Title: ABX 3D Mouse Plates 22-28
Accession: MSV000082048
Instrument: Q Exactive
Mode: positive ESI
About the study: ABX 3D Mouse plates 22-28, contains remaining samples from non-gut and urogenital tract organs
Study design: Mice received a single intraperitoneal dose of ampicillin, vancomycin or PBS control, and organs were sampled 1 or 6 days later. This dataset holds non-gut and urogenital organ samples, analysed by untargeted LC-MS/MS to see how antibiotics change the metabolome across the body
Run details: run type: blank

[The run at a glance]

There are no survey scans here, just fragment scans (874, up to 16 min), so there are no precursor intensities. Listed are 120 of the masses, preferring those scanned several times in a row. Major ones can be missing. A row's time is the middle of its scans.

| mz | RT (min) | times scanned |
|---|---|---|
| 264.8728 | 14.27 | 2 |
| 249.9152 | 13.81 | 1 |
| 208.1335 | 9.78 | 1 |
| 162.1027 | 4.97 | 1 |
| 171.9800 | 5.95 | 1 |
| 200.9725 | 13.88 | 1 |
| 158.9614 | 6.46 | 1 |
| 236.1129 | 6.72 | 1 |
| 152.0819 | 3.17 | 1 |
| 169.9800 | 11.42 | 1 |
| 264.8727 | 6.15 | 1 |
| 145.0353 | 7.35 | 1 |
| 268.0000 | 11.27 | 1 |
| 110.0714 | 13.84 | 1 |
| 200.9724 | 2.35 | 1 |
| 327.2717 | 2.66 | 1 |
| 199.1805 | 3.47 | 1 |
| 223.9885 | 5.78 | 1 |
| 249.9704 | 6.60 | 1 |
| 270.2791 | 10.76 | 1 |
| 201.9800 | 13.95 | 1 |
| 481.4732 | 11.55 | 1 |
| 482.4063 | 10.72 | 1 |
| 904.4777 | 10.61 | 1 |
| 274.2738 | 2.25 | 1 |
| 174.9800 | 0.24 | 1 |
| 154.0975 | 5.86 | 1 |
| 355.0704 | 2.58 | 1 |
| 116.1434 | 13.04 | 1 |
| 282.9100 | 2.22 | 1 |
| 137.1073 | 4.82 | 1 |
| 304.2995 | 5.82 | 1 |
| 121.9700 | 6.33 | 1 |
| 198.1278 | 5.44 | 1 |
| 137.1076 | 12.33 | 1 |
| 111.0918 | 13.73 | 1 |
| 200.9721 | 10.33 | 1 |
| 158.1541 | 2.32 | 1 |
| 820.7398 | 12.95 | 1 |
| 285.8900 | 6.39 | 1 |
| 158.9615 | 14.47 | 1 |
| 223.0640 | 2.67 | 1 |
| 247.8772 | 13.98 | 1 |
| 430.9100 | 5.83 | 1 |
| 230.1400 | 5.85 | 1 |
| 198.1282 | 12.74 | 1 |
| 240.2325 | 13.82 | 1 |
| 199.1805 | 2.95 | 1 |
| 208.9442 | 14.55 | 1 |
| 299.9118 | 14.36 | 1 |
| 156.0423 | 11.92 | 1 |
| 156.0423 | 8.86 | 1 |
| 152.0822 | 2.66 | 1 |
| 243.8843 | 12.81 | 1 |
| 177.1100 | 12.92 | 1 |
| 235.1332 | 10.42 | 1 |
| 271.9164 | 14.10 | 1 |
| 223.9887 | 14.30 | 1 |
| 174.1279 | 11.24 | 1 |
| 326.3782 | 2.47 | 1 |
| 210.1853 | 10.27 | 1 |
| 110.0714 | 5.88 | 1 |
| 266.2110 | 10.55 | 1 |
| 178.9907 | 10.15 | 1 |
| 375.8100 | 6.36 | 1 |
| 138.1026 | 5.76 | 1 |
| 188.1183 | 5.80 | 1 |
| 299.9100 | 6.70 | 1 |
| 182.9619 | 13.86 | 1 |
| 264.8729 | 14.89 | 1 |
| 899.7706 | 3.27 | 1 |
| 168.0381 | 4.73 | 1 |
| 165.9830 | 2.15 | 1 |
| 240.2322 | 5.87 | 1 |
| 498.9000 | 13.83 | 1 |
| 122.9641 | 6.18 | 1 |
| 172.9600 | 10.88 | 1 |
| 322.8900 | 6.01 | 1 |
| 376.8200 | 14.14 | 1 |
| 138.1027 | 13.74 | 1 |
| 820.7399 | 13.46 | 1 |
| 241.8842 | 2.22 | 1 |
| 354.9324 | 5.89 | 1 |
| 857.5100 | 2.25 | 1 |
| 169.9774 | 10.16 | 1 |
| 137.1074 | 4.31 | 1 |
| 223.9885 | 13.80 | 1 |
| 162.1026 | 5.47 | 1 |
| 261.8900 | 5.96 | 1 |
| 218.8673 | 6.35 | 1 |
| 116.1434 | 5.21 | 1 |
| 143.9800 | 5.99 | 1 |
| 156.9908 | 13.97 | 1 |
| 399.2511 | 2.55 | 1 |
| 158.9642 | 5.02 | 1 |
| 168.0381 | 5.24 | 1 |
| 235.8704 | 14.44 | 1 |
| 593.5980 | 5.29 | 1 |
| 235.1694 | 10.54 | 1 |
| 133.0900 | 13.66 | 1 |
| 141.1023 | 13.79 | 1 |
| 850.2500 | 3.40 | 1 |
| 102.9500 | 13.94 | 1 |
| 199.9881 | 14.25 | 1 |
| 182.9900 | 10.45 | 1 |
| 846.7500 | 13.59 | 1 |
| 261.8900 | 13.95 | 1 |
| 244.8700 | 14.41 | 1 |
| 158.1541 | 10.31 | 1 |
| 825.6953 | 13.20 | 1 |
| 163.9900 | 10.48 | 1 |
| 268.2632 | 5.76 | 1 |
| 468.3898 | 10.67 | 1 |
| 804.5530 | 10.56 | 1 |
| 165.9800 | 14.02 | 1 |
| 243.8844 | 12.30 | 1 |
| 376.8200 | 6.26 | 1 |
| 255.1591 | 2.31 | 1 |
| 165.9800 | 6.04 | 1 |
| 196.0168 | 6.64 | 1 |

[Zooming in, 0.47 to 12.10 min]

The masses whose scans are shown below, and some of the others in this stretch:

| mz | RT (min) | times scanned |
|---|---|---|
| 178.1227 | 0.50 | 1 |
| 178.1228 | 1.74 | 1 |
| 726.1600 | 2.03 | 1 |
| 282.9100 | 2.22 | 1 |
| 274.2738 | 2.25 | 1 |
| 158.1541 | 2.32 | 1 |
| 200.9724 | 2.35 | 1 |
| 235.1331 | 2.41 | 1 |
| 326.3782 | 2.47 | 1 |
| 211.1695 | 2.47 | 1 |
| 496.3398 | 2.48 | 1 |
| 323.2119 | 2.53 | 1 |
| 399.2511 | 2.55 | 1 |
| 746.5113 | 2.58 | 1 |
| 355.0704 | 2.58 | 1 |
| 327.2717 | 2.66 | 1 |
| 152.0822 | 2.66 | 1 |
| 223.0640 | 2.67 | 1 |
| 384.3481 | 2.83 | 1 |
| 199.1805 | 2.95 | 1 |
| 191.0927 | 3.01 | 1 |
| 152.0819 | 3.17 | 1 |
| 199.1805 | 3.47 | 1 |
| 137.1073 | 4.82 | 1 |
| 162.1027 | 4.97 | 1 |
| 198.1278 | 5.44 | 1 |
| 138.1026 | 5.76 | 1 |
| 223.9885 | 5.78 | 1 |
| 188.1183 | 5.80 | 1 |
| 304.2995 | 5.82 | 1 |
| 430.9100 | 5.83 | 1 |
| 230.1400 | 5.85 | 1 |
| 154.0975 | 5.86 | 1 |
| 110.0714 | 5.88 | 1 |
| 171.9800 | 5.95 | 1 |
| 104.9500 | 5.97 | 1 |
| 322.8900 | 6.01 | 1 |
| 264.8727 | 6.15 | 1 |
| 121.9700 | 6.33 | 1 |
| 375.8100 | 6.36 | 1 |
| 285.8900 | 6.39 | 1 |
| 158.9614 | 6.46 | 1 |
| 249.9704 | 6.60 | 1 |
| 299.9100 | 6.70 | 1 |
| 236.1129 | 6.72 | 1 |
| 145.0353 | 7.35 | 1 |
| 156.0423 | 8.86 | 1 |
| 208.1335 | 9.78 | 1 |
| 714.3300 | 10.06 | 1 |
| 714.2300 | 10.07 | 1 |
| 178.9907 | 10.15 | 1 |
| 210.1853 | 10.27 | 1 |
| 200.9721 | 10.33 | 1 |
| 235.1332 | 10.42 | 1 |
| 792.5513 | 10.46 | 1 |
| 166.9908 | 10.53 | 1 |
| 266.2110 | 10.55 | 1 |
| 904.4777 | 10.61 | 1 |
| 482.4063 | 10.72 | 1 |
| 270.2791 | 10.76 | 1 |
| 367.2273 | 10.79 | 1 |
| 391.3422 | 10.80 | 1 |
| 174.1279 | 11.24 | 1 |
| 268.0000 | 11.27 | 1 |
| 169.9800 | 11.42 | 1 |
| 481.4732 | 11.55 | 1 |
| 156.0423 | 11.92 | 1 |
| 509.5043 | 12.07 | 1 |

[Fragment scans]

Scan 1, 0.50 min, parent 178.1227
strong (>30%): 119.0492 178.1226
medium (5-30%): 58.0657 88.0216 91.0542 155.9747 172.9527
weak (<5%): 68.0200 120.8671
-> Composition C11H16NO+; not identified further. Confidence 1.00.
Structure candidates for C11H16NO [M]+, most likely first: 0.17 (3-formylphenyl)methyl-trimethylazanium, C[N+](C)(C)Cc1cccc(C=O)c1; 0.17 (2-formylphenyl)methyl-trimethylazanium, C[N+](C)(C)Cc1ccccc1C=O; 0.16 trimethyl(phenacyl)azanium, C[N+](C)(C)CC(=O)c1ccccc1; 0.04 (4-formylphenyl)methyl-trimethylazanium, C[N+](C)(C)Cc1ccc(C=O)cc1; 0.46 something else
Fragment ions: 178.1226 precursor; 119.0492 C8H7O+; 91.0542 C7H7+; 58.0657 C3H8N+

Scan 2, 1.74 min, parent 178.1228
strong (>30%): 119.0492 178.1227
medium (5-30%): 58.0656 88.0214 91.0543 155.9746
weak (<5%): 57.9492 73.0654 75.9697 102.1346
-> Composition C11H16NO+; not identified further. Confidence 1.00.
Structure candidates for C11H16NO [M]+, most likely first: 0.17 (3-formylphenyl)methyl-trimethylazanium, C[N+](C)(C)Cc1cccc(C=O)c1; 0.17 (2-formylphenyl)methyl-trimethylazanium, C[N+](C)(C)Cc1ccccc1C=O; 0.16 trimethyl(phenacyl)azanium, C[N+](C)(C)CC(=O)c1ccccc1; 0.04 (4-formylphenyl)methyl-trimethylazanium, C[N+](C)(C)Cc1ccc(C=O)cc1; 0.46 something else
Fragment ions: 178.1227 precursor; 119.0492 C8H7O+; 91.0543 C7H7+; 73.0654 C4H9O+; 58.0656 C3H8N+

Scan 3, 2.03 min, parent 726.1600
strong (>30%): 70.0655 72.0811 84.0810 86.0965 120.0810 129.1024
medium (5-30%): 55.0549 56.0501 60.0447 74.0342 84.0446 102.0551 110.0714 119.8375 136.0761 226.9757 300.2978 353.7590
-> Formula: undetermined. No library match.

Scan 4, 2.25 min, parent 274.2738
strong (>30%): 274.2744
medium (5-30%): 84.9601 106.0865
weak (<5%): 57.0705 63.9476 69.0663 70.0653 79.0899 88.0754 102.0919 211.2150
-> Ion C16H36NO2+, likely [M+H]+ of C16H35NO2; structure open. Confidence 0.95.
Structure candidates, most likely first: 0.46 Lauryldiethanolamine, CCCCCCCCCCCCN(CCO)CCO as [M+H]+; 0.11 Palmitic acid, CCCCCCCCCCCCCCCC(=O)O as [M+NH4]+; 0.05 Methyl pentadecanoate, CCCCCCCCCCCCCCC(=O)OC as [M+NH4]+; 0.38 something else
Fragment ions: 274.2744 precursor; 106.0865 C4H12NO2+; 102.0919 C5H12NO+; 88.0754 C4H10NO+; 70.0653 C4H8N+; 57.0705 C4H9+

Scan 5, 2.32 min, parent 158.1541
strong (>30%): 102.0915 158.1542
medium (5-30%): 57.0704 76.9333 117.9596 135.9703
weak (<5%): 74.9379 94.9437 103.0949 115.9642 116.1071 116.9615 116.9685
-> Ion C9H20NO+, likely [M+H]+ of C9H19NO; structure open. Confidence 0.91.
Fragment ions: 158.1542 precursor; 102.0915 C5H12NO+; 57.0704 C4H9+

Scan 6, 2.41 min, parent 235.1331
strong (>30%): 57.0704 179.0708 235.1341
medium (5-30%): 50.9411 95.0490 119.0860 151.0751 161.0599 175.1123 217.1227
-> Composition C14H19O3+; not identified further. Confidence 1.00.
Fragment ions: 235.1341 precursor; 217.1227 C14H17O2+; 179.0708 C10H11O3+; 175.1123 C12H15O+; 161.0599 C10H9O2+; 151.0751 C9H11O2+; 119.0860 C9H11+; 95.0490 C6H7O+; 57.0704 C4H9+

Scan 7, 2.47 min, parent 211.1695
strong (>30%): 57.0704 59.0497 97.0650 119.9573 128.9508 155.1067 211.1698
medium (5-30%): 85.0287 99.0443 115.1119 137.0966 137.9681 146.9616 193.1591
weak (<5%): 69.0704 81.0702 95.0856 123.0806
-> Ion C13H23O2+, likely [M+H]+ of C13H22O2; structure open. Confidence 0.95.
Fragment ions: 211.1698 precursor; 193.1591 C13H21O+; 155.1067 C9H15O2+; 137.0966 C9H13O+; 123.0806 C8H11O+; 115.1119 C7H15O+; 99.0443 C5H7O2+; 97.0650 C6H9O+; 95.0856 C7H11+; 85.0287 C4H5O2+; 81.0702 C6H9+; 69.0704 C5H9+; 59.0497 C3H7O+; 57.0704 C4H9+

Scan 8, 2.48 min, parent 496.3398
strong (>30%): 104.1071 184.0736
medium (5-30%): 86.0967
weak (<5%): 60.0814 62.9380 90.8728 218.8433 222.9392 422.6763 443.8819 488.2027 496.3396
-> Fragments are those of a lysophosphatidylcholine. Mass fits LPC 16:0, C24H50NO7P, as [M+H]+. Branching and the place of the chain on the backbone are not determined.
Fragment ions: 496.3396 precursor; 184.0736 C5H15NO4P+; 104.1071 C5H14NO+; 86.0967 C5H12N+

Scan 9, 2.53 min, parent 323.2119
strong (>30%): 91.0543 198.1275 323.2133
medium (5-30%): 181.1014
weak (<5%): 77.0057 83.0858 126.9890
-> Composition C21H27N2O+; not identified further. Confidence 1.00.
Fragment ions: 323.2133 precursor; 198.1275 C14H16N+; 181.1014 C14H13+; 91.0543 C7H7+

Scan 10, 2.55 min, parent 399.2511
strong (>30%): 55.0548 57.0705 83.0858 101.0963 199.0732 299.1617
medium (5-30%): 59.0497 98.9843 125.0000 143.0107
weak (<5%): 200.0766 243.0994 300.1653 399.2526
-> Tri(butoxyethyl)phosphate, CCCCOCCOP(=O)(OCCOCCCC)OCCOCCCC or a close isomer (C18H39O7P, [M+H]+). Confidence 0.96.
Structure candidates for C18H39O7P [M+H]+, most likely first: 0.48 Tri(butoxyethyl)phosphate, CCCCOCCOP(=O)(OCCOCCCC)OCCOCCCC; 0.52 something else
Fragment ions: 399.2526 precursor; 299.1617 C12H28O6P+; 199.0732 C6H16O5P+; 143.0107 C2H8O5P+; 125.0000 C2H6O4P+; 101.0963 C6H13O+; 98.9843 H4O4P+; 83.0858 C6H11+; 59.0497 C3H7O+; 57.0705 C4H9+; 55.0548 C4H7+

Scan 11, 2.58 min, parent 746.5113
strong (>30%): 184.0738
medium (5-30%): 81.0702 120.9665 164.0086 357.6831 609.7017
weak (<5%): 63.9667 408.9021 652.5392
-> Formula only (level 4): ion C43H73NO7P+; adduct uncertain.
Fragment ions: 184.0738 C5H15NO4P+; 81.0702 C6H9+

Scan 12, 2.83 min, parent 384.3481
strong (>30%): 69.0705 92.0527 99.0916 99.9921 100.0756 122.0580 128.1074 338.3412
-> Composition C23H46NO3+; not identified further. Confidence 0.99.
Fragment ions: 338.3412 C22H44NO+; 128.1074 C7H14NO+; 100.0756 C5H10NO+; 69.0705 C5H9+

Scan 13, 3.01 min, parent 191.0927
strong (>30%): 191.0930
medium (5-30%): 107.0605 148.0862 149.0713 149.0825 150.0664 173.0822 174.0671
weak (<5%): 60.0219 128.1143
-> Composition C9H11N4O+; not identified further. Confidence 1.00.
Fragment ions: 191.0930 precursor; 174.0671 C9H8N3O+; 173.0822 C9H9N4+; 150.0664 C7H8N3O+; 149.0825 C7H9N4+; 149.0713 C8H9N2O+; 148.0862 C8H10N3+; 107.0605 C6H7N2+

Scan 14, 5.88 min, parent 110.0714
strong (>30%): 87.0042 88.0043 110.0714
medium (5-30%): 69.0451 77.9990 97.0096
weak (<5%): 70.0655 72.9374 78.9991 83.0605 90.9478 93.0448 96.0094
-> Composition C5H8N3+; not identified further. This scan alone may not settle the call. Some main peaks are unassigned, so the spectrum may be mixed.

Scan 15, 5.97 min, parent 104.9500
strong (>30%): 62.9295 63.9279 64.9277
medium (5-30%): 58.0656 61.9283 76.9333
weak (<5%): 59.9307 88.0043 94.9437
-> Likely inorganic or metal-containing ion. Confidence 0.80.

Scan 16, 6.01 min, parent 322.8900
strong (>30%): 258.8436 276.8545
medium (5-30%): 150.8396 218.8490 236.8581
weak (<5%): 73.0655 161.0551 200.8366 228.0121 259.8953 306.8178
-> Likely inorganic or metal-containing ion. Confidence 0.80.

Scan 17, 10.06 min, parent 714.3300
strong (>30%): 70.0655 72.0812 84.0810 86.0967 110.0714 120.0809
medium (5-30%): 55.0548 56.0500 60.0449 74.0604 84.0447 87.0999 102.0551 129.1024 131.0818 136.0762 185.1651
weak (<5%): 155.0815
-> Formula: undetermined. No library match.

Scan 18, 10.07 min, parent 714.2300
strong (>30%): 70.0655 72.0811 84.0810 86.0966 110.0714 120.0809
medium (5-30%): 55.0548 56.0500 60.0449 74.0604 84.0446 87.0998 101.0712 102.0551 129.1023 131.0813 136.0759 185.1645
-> Formula: undetermined. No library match.

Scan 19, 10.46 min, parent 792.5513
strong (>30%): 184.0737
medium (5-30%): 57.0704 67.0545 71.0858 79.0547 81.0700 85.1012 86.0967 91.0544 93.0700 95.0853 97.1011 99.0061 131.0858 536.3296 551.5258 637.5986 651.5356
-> Tentative composition C45H79NO8P+. Confidence 0.85. Likely class: Glycerophospholipids.
Fragment ions: 651.5356 C43H71O4+; 184.0737 C5H15NO4P+; 131.0858 C10H11+; 97.1011 C7H13+; 95.0853 C7H11+; 93.0700 C7H9+; 91.0544 C7H7+; 86.0967 C5H12N+; 85.1012 C6H13+; 81.0700 C6H9+; 79.0547 C6H7+; 71.0858 C5H11+; 67.0545 C5H7+; 57.0704 C4H9+

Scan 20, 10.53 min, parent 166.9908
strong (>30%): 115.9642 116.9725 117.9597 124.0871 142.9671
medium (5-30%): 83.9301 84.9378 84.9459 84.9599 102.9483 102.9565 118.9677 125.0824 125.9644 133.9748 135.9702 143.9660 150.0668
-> Likely inorganic or metal-containing ion. Confidence 0.80.

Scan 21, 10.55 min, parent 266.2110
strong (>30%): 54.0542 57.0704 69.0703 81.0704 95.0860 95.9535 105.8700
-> Composition C16H28NO2+; not identified further. Confidence 0.91.
Fragment ions: 95.0860 C7H11+; 81.0704 C6H9+; 69.0703 C5H9+; 57.0704 C4H9+

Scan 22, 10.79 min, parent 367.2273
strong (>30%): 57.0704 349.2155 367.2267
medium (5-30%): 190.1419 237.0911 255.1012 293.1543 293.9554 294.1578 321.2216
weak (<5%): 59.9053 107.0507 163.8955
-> Composition C24H31O3+; not identified further. Confidence 0.99.
Fragment ions: 367.2267 precursor; 349.2155 C24H29O2+; 321.2216 C23H29O+; 293.1543 C20H21O2+; 255.1012 C16H15O3+; 237.0911 C16H13O2+; 57.0704 C4H9+

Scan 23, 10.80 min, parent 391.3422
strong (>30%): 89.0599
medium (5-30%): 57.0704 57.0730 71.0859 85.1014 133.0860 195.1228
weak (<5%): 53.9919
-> Ion C22H47O5+, likely [M+H]+ of C22H46O5; structure open. Confidence 0.98. Likely class: Organooxygen compounds.
Structure candidates for C22H46O5 [M+H]+, most likely first: 0.54 2-[2-[2-(2-tetradecoxyethoxy)ethoxy]ethoxy]ethanol, CCCCCCCCCCCCCCOCCOCCOCCOCCO; 0.46 something else
Fragment ions: 195.1228 C8H19O5+; 85.1014 C6H13+; 71.0859 C5H11+; 57.0704 C4H9+

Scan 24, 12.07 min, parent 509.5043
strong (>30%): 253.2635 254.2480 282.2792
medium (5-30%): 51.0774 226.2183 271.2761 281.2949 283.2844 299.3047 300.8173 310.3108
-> Tentatively N-[2-(tetradecanoylamino)ethyl]hexadecanamide, CCCCCCCCCCCCCCCC(=O)NCCNC(=O)CCCCCCCCCCCCC or a related isomer (C32H64N2O2, [M+H]+). Confidence 0.51.
Structure candidates for C32H64N2O2 [M+H]+, most likely first: 0.31 N-[2-(tetradecanoylamino)ethyl]hexadecanamide, CCCCCCCCCCCCCCCC(=O)NCCNC(=O)CCCCCCCCCCCCC; 0.69 something else
Fragment ions: 310.3108 C20H40NO+; 299.3047 C18H39N2O+; 282.2792 C18H36NO+; 281.2949 C18H37N2+; 254.2480 C16H32NO+; 253.2635 C16H33N2+

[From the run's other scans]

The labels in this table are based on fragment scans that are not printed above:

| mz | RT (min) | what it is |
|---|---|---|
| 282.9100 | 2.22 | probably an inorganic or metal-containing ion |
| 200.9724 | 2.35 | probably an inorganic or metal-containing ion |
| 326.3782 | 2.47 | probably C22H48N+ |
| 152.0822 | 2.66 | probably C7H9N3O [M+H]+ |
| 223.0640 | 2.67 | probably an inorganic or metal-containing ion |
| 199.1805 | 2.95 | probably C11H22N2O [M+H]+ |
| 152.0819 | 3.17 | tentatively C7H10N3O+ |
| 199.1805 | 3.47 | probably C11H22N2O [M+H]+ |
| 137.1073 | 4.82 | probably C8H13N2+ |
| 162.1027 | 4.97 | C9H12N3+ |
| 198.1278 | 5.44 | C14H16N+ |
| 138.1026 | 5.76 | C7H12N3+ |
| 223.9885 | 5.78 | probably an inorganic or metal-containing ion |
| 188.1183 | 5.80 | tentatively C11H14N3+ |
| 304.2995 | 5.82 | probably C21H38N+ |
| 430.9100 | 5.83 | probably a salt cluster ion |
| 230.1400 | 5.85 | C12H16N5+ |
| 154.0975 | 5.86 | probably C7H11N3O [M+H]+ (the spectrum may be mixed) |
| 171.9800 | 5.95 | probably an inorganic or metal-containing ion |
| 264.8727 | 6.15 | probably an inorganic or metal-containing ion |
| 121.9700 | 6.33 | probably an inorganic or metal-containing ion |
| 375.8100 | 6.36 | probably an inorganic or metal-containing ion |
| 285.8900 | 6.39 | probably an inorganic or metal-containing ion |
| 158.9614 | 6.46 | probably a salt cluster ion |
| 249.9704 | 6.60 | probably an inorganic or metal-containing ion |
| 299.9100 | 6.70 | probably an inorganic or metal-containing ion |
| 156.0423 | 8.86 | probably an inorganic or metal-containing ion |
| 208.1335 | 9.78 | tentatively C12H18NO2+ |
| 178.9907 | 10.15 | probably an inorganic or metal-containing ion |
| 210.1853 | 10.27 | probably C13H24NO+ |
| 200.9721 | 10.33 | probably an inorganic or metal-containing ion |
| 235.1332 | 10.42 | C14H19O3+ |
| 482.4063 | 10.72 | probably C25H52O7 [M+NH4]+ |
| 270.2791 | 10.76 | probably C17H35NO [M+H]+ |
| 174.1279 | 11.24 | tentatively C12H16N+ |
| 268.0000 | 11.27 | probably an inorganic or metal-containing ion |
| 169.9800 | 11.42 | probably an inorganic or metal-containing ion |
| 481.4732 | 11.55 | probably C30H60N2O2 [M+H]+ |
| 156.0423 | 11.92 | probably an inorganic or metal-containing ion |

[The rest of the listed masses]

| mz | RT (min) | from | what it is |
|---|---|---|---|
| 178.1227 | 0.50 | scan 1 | C11H16NO+ |
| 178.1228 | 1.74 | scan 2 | C11H16NO+ |
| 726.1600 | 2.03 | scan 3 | unassigned |
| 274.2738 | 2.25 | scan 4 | probably C16H35NO2 [M+H]+ |
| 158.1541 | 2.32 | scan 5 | probably C9H19NO [M+H]+ |
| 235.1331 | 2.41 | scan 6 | C14H19O3+ |
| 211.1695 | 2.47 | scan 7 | probably C13H22O2 [M+H]+ |
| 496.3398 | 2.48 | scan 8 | LPC 16:0, C24H50NO7P [M+H]+ |
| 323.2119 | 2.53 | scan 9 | C21H27N2O+ |
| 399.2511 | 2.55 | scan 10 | Tri(butoxyethyl)phosphate or an isomer, C18H39O7P [M+H]+, usually a lab contaminant |
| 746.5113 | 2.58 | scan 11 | C43H73NO7P+ |
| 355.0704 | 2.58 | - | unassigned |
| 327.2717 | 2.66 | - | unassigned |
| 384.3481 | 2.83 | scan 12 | C23H46NO3+ |
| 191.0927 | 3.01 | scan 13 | C9H11N4O+ |
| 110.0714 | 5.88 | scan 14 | probably C5H8N3+ (the spectrum may be mixed) |
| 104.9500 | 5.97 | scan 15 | probably an inorganic or metal-containing ion |
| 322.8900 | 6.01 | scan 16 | probably an inorganic or metal-containing ion |
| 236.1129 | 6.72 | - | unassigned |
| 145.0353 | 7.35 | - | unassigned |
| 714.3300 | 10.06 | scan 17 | unassigned |
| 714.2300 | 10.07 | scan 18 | unassigned |
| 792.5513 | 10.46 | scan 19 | tentatively C45H79NO8P+ |
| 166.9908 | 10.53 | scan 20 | probably an inorganic or metal-containing ion |
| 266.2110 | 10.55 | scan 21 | C16H28NO2+ |
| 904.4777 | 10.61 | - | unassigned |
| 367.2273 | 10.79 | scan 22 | C24H31O3+ |
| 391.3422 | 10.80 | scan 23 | probably C22H46O5 [M+H]+ |
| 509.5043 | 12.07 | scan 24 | tentatively N-[2-(tetradecanoylamino)ethyl]hexadecanamide or an isomer, C32H64N2O2 [M+H]+, usually a lab contaminant |